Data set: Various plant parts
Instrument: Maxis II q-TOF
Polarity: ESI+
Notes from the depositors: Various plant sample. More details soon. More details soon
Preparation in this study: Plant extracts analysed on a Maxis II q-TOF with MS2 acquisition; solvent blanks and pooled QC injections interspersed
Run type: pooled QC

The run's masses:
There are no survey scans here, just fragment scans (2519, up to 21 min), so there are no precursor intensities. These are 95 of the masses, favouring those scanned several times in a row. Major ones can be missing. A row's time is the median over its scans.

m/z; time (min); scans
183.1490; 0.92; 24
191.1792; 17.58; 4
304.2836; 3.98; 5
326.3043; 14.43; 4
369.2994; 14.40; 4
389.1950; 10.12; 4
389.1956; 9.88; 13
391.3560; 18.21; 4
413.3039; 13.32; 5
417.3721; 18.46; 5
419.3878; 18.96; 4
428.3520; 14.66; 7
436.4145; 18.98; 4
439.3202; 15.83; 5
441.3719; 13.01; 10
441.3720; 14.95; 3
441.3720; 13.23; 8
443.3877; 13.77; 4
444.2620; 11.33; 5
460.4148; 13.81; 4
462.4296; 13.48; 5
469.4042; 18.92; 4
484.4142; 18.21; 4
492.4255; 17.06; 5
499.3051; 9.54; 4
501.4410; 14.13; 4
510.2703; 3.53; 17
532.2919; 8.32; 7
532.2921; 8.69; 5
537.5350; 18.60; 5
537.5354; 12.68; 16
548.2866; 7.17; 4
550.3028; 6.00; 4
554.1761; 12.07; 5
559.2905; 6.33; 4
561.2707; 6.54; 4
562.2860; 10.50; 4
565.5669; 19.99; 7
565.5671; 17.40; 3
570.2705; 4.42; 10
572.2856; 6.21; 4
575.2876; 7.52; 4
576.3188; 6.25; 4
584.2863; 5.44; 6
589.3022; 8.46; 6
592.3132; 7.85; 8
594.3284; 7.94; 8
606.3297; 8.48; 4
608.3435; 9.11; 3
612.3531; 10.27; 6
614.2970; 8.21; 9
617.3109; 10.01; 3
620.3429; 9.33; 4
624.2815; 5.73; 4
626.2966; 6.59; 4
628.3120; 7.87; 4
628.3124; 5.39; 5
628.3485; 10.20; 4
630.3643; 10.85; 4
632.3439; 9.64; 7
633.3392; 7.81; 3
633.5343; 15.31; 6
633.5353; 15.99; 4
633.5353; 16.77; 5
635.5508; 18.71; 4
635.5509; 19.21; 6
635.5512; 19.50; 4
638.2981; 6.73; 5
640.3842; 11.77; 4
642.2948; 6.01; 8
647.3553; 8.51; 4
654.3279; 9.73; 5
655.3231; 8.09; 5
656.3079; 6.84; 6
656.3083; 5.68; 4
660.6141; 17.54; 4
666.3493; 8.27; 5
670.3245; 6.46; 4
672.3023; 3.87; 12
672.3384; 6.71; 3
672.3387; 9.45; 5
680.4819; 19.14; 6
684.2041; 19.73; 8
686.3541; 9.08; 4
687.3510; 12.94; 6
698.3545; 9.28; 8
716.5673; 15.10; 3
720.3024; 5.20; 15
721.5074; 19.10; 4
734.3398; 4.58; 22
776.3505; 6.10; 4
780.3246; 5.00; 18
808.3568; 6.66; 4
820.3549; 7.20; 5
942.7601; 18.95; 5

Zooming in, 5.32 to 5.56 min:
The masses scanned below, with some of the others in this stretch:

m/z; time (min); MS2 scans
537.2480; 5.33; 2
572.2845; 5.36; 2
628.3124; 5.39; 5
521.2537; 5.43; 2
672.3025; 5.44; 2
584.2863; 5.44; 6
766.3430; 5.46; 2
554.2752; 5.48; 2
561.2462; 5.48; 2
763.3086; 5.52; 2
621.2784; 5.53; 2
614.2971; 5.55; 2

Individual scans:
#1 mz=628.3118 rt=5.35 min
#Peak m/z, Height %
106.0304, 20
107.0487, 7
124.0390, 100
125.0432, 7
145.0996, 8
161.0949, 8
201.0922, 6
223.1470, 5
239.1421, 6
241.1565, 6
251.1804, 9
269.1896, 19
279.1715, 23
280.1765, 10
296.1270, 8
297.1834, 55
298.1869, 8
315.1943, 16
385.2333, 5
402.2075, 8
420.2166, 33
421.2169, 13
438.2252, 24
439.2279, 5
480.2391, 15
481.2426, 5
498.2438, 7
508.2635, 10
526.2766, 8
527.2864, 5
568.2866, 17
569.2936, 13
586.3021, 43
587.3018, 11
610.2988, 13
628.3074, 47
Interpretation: Tentatively C=C1CC(OC(C)=O)C(OC(=O)c2cccnc2)C(C)(C)C=CC(C)C(=O)C2(OC(C)=O)CC(C)C(OC(=O)C(C)C)C2C1O or a related isomer (C34H45NO10, [M+H]+). Estimated probability 0.51.
Assigned peaks: 628.3074 C34H46NO10+ precursor; 610.2988 C34H44NO9+ (H2O lost); 586.3021 C32H44NO9+ (C2H2O lost); 568.2866 C32H42NO8+ (C2H4O2 lost); 526.2766 C30H40NO7+; 508.2635 C30H38NO6+; 498.2438 C28H36NO7+; 480.2391 C28H34NO6+; 438.2252 C26H32NO5+; 421.2169 C23H33O7+; 420.2166 C26H30NO4+; 385.2333 C24H33O4+; 315.1943 C20H27O3+; 297.1834 C20H25O2+; 296.1270 C18H18NO3+; 279.1715 C20H23O+; 269.1896 C19H25O+; 251.1804 C19H23+; 241.1565 C17H21O+; 239.1421 C17H19O+; 223.1470 C17H19+; 201.0922 C13H13O2+; 161.0949 C11H13O+; 145.0996 C11H13+; 124.0390 C6H6NO2+; 107.0487 C7H7O+

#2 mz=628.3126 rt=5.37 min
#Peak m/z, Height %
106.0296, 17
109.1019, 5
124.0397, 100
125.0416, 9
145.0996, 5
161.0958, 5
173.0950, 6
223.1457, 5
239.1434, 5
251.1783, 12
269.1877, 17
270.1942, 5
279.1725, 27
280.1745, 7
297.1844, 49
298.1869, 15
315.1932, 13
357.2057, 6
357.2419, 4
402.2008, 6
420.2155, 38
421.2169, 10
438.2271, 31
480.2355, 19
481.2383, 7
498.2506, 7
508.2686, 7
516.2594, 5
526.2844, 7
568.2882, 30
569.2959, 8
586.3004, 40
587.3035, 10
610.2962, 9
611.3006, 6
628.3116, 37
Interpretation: Tentatively C=C1CC(OC(C)=O)C(OC(=O)c2cccnc2)C(C)(C)C=CC(C)C(=O)C2(OC(C)=O)CC(C)C(OC(=O)C(C)C)C2C1O or a related isomer (C34H45NO10, [M+H]+). Estimated probability 0.51.
Assigned peaks: 628.3116 C34H46NO10+ precursor; 610.2962 C34H44NO9+ (H2O lost); 586.3004 C32H44NO9+ (C2H2O lost); 568.2882 C32H42NO8+ (C2H4O2 lost); 526.2844 C30H40NO7+; 516.2594 C28H38NO8+; 508.2686 C30H38NO6+; 498.2506 C28H36NO7+; 480.2355 C28H34NO6+; 438.2271 C26H32NO5+; 420.2155 C26H30NO4+; 357.2419 C23H33O3+; 357.2057 C22H29O4+; 315.1932 C20H27O3+; 297.1844 C20H25O2+; 279.1725 C20H23O+; 269.1877 C19H25O+; 251.1783 C19H23+; 239.1434 C17H19O+; 223.1457 C17H19+; 173.0950 C12H13O+; 161.0958 C11H13O+; 145.0996 C11H13+; 124.0397 C6H6NO2+; 109.1019 C8H13+; 106.0296 C6H4NO+

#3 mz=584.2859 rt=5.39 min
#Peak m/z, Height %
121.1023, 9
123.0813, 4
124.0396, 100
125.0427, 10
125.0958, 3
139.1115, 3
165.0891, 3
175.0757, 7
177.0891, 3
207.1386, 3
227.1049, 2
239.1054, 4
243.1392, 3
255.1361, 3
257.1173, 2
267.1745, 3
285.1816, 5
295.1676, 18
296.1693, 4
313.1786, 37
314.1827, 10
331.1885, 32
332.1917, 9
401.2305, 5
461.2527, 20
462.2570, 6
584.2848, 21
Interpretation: Tentatively CC(=O)OC(CC1=CC(=O)OC1)C1(C)C2CCC=C(C)C2(C)C(OC(=O)c2cccnc2)C(OC(=O)C(C)C)C1(C)O or a related isomer (C32H41NO9, [M+H]+). Estimated probability 0.51.
Ranked candidates for C32H41NO9 [M+H]+: CC(=O)OC(CC1=CC(=O)OC1)C1(C)C2CCC=C(C)C2(C)C(OC(=O)c2cccnc2)C(OC(=O)C(C)C)C1(C)O, p=0.22; something else, p=0.78
Assigned peaks: 584.2848 C32H42NO9+ precursor; 461.2527 C26H37O7+; 401.2305 C24H33O5+; 331.1885 C20H27O4+; 313.1786 C20H25O3+; 295.1676 C20H23O2+; 285.1816 C19H25O2+; 175.0757 C11H11O2+; 124.0396 C6H6NO2+; 121.1023 C9H13+

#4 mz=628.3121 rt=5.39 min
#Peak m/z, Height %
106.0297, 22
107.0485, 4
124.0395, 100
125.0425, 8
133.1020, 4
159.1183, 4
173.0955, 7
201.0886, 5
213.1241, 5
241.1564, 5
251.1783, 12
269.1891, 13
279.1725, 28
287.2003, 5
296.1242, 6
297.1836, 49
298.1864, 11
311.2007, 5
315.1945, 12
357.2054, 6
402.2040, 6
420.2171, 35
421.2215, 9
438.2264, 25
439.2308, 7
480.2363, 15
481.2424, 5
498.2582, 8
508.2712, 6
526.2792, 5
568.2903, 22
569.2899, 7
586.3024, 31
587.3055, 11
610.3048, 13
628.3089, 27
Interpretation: Tentatively C=C1CC(OC(C)=O)C(OC(=O)c2cccnc2)C(C)(C)C=CC(C)C(=O)C2(OC(C)=O)CC(C)C(OC(=O)C(C)C)C2C1O or a related isomer (C34H45NO10, [M+H]+). Estimated probability 0.51.
Assigned peaks: 628.3089 C34H46NO10+ precursor; 610.3048 C34H44NO9+ (H2O lost); 586.3024 C32H44NO9+ (C2H2O lost); 568.2903 C32H42NO8+ (C2H4O2 lost); 526.2792 C30H40NO7+; 508.2712 C30H38NO6+; 498.2582 C32H36NO4+; 480.2363 C28H34NO6+; 438.2264 C26H32NO5+; 402.2040 C26H28NO3+; 357.2054 C22H29O4+; 315.1945 C20H27O3+; 311.2007 C21H27O2+; 297.1836 C20H25O2+; 287.2003 C19H27O2+; 279.1725 C20H23O+; 269.1891 C19H25O+; 251.1783 C19H23+; 241.1564 C17H21O+; 201.0886 C13H13O2+; 173.0955 C12H13O+; 159.1183 C12H15+; 133.1020 C10H13+; 124.0395 C6H6NO2+; 107.0485 C7H7O+; 106.0297 C6H4NO+

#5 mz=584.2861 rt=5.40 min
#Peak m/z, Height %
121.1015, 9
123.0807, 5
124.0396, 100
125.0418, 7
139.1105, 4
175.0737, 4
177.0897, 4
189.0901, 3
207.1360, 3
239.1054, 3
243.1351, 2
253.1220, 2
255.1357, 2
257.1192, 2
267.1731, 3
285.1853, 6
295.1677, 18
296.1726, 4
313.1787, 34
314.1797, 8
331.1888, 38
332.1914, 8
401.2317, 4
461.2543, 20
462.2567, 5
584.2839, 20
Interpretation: Tentatively CC(=O)OC(CC1=CC(=O)OC1)C1(C)C2CCC=C(C)C2(C)C(OC(=O)c2cccnc2)C(OC(=O)C(C)C)C1(C)O or a related isomer (C32H41NO9, [M+H]+). Estimated probability 0.51. Likely class: Prenol lipids.
Ranked candidates for C32H41NO9 [M+H]+: CC(=O)OC(CC1=CC(=O)OC1)C1(C)C2CCC=C(C)C2(C)C(OC(=O)c2cccnc2)C(OC(=O)C(C)C)C1(C)O, p=0.22; something else, p=0.78
Assigned peaks: 584.2839 C32H42NO9+ precursor; 461.2543 C26H37O7+; 401.2317 C24H33O5+; 331.1888 C20H27O4+; 313.1787 C20H25O3+; 295.1677 C20H23O2+; 285.1853 C19H25O2+; 139.1105 C9H15O+; 124.0396 C6H6NO2+; 123.0807 C8H11O+; 121.1015 C9H13+

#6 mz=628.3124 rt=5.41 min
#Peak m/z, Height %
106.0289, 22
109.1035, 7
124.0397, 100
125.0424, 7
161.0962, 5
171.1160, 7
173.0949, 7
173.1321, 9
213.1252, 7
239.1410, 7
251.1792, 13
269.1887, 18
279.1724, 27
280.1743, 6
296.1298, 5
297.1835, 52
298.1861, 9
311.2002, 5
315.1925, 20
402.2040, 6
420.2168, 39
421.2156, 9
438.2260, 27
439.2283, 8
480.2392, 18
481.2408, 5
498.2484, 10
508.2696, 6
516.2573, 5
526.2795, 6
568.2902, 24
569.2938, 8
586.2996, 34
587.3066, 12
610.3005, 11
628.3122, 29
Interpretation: Tentatively C=C1CC(OC(C)=O)C(OC(=O)c2cccnc2)C(C)(C)C=CC(C)C(=O)C2(OC(C)=O)CC(C)C(OC(=O)C(C)C)C2C1O or a related isomer (C34H45NO10, [M+H]+). Estimated probability 0.51.
Assigned peaks: 628.3122 C34H46NO10+ precursor; 610.3005 C34H44NO9+ (H2O lost); 586.2996 C32H44NO9+ (C2H2O lost); 568.2902 C32H42NO8+ (C2H4O2 lost); 526.2795 C30H40NO7+; 516.2573 C28H38NO8+; 508.2696 C30H38NO6+; 498.2484 C28H36NO7+; 480.2392 C28H34NO6+; 438.2260 C26H32NO5+; 420.2168 C26H30NO4+; 402.2040 C26H28NO3+; 315.1925 C20H27O3+; 311.2002 C21H27O2+; 297.1835 C20H25O2+; 296.1298 C18H18NO3+; 279.1724 C20H23O+; 269.1887 C19H25O+; 251.1792 C19H23+; 239.1410 C17H19O+; 213.1252 C15H17O+; 173.1321 C13H17+; 173.0949 C12H13O+; 171.1160 C13H15+; 161.0962 C11H13O+; 124.0397 C6H6NO2+; 106.0289 C6H4NO+

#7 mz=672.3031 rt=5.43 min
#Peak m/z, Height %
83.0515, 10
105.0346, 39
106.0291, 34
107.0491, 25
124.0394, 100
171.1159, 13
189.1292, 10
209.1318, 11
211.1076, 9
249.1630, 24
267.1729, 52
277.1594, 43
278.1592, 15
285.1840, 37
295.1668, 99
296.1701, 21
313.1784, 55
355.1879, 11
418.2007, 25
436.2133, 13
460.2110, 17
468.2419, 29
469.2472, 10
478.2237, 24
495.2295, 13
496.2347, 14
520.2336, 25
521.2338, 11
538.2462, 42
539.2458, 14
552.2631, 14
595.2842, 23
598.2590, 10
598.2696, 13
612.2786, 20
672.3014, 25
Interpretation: C35H46NO12+; most likely C35H45NO12 as [M+H]+. No structure assigned. Estimated probability 0.89.
Assigned peaks: 672.3014 C35H46NO12+ precursor; 612.2786 C33H42NO10+ (C2H4O2 lost); 598.2696 C32H40NO10+ (C3H6O2 lost); 598.2590 C32H40NO10+ (C3H6O2 lost); 595.2842 C34H43O9+ (CH3NO3 lost); 552.2631 C31H38NO8+; 538.2462 C30H36NO8+; 460.2110 C28H30NO5+; 418.2007 C26H28NO4+; 355.1879 C22H27O4+; 313.1784 C20H25O3+; 295.1668 C20H23O2+; 285.1840 C19H25O2+; 278.1592 C12H24NO6+; 277.1594 C20H21O+; 267.1729 C19H23O+; 249.1630 C19H21+; 209.1318 C16H17+; 189.1292 C13H17O+; 171.1159 C13H15+; 124.0394 C6H6NO2+; 107.0491 C7H7O+; 106.0291 C6H4NO+; 105.0346 C7H5O+

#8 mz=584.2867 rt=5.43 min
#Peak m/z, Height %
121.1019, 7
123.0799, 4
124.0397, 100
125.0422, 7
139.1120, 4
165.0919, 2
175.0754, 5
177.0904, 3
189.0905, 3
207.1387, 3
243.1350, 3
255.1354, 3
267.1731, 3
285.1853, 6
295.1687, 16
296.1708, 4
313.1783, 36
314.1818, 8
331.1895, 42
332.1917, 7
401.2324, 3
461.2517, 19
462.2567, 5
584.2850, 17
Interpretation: Tentatively CC(=O)OC(CC1=CC(=O)OC1)C1(C)C2CCC=C(C)C2(C)C(OC(=O)c2cccnc2)C(OC(=O)C(C)C)C1(C)O or a related isomer (C32H41NO9, [M+H]+). Estimated probability 0.51. Likely class: Prenol lipids.
Ranked candidates for C32H41NO9 [M+H]+: CC(=O)OC(CC1=CC(=O)OC1)C1(C)C2CCC=C(C)C2(C)C(OC(=O)c2cccnc2)C(OC(=O)C(C)C)C1(C)O, p=0.22; something else, p=0.78
Assigned peaks: 584.2850 C32H42NO9+ precursor; 461.2517 C26H37O7+; 331.1895 C20H27O4+; 313.1783 C20H25O3+; 295.1687 C20H23O2+; 285.1853 C19H25O2+; 175.0754 C11H11O2+; 124.0397 C6H6NO2+; 121.1019 C9H13+

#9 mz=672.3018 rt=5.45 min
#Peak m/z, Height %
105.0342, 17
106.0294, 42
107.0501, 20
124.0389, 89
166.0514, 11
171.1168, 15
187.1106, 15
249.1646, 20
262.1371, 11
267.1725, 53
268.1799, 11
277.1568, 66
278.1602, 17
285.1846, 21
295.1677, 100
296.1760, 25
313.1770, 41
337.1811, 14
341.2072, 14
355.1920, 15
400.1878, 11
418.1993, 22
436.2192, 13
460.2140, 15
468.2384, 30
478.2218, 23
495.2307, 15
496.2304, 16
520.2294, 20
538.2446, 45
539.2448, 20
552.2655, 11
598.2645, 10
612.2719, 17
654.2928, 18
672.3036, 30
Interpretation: C35H46NO12+; most likely C35H45NO12 as [M+H]+. No structure assigned. Estimated probability 0.90.
Assigned peaks: 672.3036 C35H46NO12+ precursor; 654.2928 C35H44NO11+ (H2O lost); 612.2719 C33H42NO10+ (C2H4O2 lost); 598.2645 C32H40NO10+ (C3H6O2 lost); 538.2446 C30H36NO8+; 520.2294 C30H34NO7+; 496.2304 C28H34NO7+; 436.2192 C19H34NO10+; 418.1993 C26H28NO4+; 400.1878 C26H26NO3+; 341.2072 C22H29O3+; 313.1770 C20H25O3+; 295.1677 C20H23O2+; 285.1846 C19H25O2+; 277.1568 C20H21O+; 267.1725 C19H23O+; 249.1646 C19H21+; 187.1106 C13H15O+; 171.1168 C13H15+; 166.0514 C8H8NO3+; 124.0389 C6H6NO2+; 107.0501 C7H7O+; 106.0294 C6H4NO+; 105.0342 C7H5O+

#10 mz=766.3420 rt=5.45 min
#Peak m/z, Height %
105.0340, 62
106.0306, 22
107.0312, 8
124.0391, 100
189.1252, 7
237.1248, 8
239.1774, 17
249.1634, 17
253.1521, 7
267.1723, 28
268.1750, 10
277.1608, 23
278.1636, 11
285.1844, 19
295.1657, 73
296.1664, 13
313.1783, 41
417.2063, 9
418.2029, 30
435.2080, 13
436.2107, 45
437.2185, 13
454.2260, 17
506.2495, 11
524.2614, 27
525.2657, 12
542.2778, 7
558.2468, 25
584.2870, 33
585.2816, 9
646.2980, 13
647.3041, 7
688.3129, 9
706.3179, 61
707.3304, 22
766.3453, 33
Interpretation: Mass differences fit C2H4O2 to 706.3179. No formula scored well. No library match.

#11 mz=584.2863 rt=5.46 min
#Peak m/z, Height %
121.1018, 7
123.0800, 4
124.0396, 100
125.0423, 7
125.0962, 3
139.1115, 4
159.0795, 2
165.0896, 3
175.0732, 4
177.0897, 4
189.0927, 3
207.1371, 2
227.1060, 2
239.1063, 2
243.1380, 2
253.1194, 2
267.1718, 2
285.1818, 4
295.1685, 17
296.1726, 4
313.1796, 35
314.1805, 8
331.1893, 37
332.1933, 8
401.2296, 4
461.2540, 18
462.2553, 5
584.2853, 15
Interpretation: Tentatively CC(=O)OC(CC1=CC(=O)OC1)C1(C)C2CCC=C(C)C2(C)C(OC(=O)c2cccnc2)C(OC(=O)C(C)C)C1(C)O or a related isomer (C32H41NO9, [M+H]+). Estimated probability 0.51.
Ranked candidates for C32H41NO9 [M+H]+: CC(=O)OC(CC1=CC(=O)OC1)C1(C)C2CCC=C(C)C2(C)C(OC(=O)c2cccnc2)C(OC(=O)C(C)C)C1(C)O, p=0.22; something else, p=0.78
Assigned peaks: 584.2853 C32H42NO9+ precursor; 461.2540 C26H37O7+; 331.1893 C20H27O4+; 313.1796 C20H25O3+; 295.1685 C20H23O2+; 285.1818 C19H25O2+; 175.0732 C11H11O2+; 139.1115 C9H15O+; 124.0396 C6H6NO2+; 121.1018 C9H13+

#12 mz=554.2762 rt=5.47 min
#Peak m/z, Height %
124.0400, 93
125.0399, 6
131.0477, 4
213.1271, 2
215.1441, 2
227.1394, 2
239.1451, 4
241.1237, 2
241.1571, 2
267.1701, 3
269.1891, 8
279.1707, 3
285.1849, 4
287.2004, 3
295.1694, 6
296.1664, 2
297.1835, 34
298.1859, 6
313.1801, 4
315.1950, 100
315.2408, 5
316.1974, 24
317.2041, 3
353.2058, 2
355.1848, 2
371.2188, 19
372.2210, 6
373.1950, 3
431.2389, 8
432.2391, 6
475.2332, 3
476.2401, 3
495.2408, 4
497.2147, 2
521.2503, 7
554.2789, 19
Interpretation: Best ion formula, uncertain: C31H40NO8+. Estimated probability 0.53.
Assigned peaks: 554.2789 C31H40NO8+ precursor; 432.2391 C24H34NO6+; 431.2389 C25H35O6+; 371.2188 C23H31O4+; 315.1950 C20H27O3+; 313.1801 C20H25O3+; 297.1835 C20H25O2+; 295.1694 C20H23O2+; 269.1891 C19H25O+; 131.0477 C9H7O+; 124.0400 C6H6NO2+

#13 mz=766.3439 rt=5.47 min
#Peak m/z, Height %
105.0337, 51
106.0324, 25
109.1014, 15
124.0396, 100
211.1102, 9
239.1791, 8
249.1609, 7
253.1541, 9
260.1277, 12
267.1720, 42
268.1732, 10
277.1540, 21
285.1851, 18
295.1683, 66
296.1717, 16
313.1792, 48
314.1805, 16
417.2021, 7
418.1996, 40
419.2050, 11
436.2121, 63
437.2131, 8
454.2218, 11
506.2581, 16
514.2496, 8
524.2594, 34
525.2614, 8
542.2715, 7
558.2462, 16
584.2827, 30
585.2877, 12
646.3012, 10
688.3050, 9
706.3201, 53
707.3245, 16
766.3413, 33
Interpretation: Mass differences fit C2H4O2 to 706.3201. Small ions: 109.1014 C8H13+. No formula scored well. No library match.

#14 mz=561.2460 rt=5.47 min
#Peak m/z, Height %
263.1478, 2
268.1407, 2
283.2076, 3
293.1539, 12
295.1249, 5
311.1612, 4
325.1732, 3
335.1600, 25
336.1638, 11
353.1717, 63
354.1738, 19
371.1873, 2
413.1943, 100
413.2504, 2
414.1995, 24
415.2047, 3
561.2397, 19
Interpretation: Best ion formula, uncertain: C31H38NaO8+. Estimated probability 0.61.

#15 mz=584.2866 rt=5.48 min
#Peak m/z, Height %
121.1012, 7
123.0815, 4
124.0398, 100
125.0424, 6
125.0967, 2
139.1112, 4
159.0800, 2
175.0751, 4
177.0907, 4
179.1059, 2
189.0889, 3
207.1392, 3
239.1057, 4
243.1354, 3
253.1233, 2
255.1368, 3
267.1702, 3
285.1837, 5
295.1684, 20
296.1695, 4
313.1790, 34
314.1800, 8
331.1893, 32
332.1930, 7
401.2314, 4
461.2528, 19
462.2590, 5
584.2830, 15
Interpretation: Tentatively CC(=O)OC(CC1=CC(=O)OC1)C1(C)C2CCC=C(C)C2(C)C(OC(=O)c2cccnc2)C(OC(=O)C(C)C)C1(C)O or a related isomer (C32H41NO9, [M+H]+). Estimated probability 0.51. Likely class: Prenol lipids.
Ranked candidates for C32H41NO9 [M+H]+: CC(=O)OC(CC1=CC(=O)OC1)C1(C)C2CCC=C(C)C2(C)C(OC(=O)c2cccnc2)C(OC(=O)C(C)C)C1(C)O, p=0.22; something else, p=0.78
Assigned peaks: 584.2830 C32H42NO9+ precursor; 461.2528 C26H37O7+; 401.2314 C24H33O5+; 331.1893 C20H27O4+; 313.1790 C20H25O3+; 295.1684 C20H23O2+; 285.1837 C19H25O2+; 177.0907 C11H13O2+; 175.0751 C11H11O2+; 124.0398 C6H6NO2+; 123.0815 C8H11O+; 121.1012 C9H13+

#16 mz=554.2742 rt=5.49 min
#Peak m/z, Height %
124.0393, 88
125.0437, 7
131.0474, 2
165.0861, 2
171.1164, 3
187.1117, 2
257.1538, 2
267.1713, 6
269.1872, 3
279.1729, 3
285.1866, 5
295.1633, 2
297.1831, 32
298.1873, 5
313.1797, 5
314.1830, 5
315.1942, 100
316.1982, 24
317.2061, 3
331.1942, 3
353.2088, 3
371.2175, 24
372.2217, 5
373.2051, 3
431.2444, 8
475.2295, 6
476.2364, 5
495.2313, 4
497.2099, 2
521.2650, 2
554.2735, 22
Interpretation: Best ion formula, uncertain: C31H40NO8+. Estimated probability 0.53.
Assigned peaks: 554.2735 C31H40NO8+ precursor; 495.2313 C29H35O7+ (C2H5NO lost); 475.2295 C26H35O8+ (C5H5N lost); 431.2444 C25H35O6+; 371.2175 C23H31O4+; 315.1942 C20H27O3+; 314.1830 C12H28NO8+; 313.1797 C20H25O3+; 297.1831 C20H25O2+; 285.1866 C19H25O2+; 267.1713 C19H23O+; 124.0393 C6H6NO2+

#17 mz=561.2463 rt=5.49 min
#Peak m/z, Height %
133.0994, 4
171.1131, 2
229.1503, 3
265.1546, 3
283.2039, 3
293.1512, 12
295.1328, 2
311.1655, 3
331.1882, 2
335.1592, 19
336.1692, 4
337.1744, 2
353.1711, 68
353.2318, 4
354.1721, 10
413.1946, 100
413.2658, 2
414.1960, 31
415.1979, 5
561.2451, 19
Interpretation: Best ion formula, uncertain: C31H38NaO8+. Estimated probability 0.61.
Assigned peaks: 561.2451 C31H38NaO8+ precursor; 335.1592 C20H24NaO3+

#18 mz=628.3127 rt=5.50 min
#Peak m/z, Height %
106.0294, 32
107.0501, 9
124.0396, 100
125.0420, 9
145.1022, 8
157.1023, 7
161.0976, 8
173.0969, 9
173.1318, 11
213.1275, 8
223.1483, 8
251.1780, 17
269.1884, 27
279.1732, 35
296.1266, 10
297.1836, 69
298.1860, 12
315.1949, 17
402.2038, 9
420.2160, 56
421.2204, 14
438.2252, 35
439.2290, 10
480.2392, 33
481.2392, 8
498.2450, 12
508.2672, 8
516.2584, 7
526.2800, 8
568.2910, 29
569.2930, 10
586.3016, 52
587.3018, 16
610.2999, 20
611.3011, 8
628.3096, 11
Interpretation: Tentatively C=C1CC(OC(C)=O)C(OC(=O)c2cccnc2)C(C)(C)C=CC(C)C(=O)C2(OC(C)=O)CC(C)C(OC(=O)C(C)C)C2C1O or a related isomer (C34H45NO10, [M+H]+). Estimated probability 0.51.
Assigned peaks: 628.3096 C34H46NO10+ precursor; 610.2999 C34H44NO9+ (H2O lost); 586.3016 C32H44NO9+ (C2H2O lost); 568.2910 C32H42NO8+ (C2H4O2 lost); 526.2800 C30H40NO7+; 516.2584 C28H38NO8+; 508.2672 C30H38NO6+; 498.2450 C28H36NO7+; 480.2392 C28H34NO6+; 438.2252 C26H32NO5+; 420.2160 C26H30NO4+; 402.2038 C26H28NO3+; 315.1949 C20H27O3+; 297.1836 C20H25O2+; 296.1266 C18H18NO3+; 279.1732 C20H23O+; 269.1884 C19H25O+; 251.1780 C19H23+; 223.1483 C17H19+; 213.1275 C15H17O+; 173.1318 C13H17+; 173.0969 C12H13O+; 161.0976 C11H13O+; 157.1023 C12H13+; 145.1022 C11H13+; 124.0396 C6H6NO2+; 107.0501 C7H7O+; 106.0294 C6H4NO+

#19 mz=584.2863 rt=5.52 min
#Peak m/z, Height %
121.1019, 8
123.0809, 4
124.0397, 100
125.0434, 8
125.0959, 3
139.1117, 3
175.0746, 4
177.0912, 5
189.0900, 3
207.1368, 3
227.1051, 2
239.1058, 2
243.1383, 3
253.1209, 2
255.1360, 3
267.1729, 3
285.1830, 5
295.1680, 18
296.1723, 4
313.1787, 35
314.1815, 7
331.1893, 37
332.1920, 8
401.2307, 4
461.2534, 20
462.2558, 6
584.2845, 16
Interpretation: Tentatively CC(=O)OC(CC1=CC(=O)OC1)C1(C)C2CCC=C(C)C2(C)C(OC(=O)c2cccnc2)C(OC(=O)C(C)C)C1(C)O or a related isomer (C32H41NO9, [M+H]+). Estimated probability 0.51.
Ranked candidates for C32H41NO9 [M+H]+: CC(=O)OC(CC1=CC(=O)OC1)C1(C)C2CCC=C(C)C2(C)C(OC(=O)c2cccnc2)C(OC(=O)C(C)C)C1(C)O, p=0.22; something else, p=0.78
Assigned peaks: 584.2845 C32H42NO9+ precursor; 461.2534 C26H37O7+; 401.2307 C24H33O5+; 331.1893 C20H27O4+; 313.1787 C20H25O3+; 295.1680 C20H23O2+; 285.1830 C19H25O2+; 177.0912 C11H13O2+; 175.0746 C11H11O2+; 124.0397 C6H6NO2+; 121.1019 C9H13+

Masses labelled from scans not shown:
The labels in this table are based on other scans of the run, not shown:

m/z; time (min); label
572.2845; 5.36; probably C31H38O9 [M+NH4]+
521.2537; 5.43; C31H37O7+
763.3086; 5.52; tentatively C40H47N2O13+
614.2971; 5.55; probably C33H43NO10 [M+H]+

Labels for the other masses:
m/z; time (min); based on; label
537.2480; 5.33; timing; probably [M+H-H2O]+ of the molecule that gives 572.2845 (C31H38O9)
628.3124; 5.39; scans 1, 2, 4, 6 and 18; tentatively C=C1CC(OC(C)=O)C(OC(=O)c2cccnc2)C(C)(C)C=CC(C)C(=O)C2(OC(C)=O)CC(C)C(OC(=O)C(C)C)C2C1O or an isomer, C34H45NO10 [M+H]+
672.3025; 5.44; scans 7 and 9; probably C35H45NO12 [M+H]+
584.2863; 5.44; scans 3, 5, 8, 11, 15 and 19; tentatively CC(=O)OC(CC1=CC(=O)OC1)C1(C)C2CCC=C(C)C2(C)C(OC(=O)c2cccnc2)C(OC(=O)C(C)C)C1(C)O or an isomer, C32H41NO9 [M+H]+
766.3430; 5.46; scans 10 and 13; unknown
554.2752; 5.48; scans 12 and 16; tentatively C31H40NO8+
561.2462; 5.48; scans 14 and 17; tentatively C31H38NaO8+
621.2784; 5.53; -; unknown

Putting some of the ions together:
- At 5.36 min, 2 masses probably come from one molecule, C31H38O9: 572.2845 [M+NH4]+ and 537.2480 [M+H-H2O]+.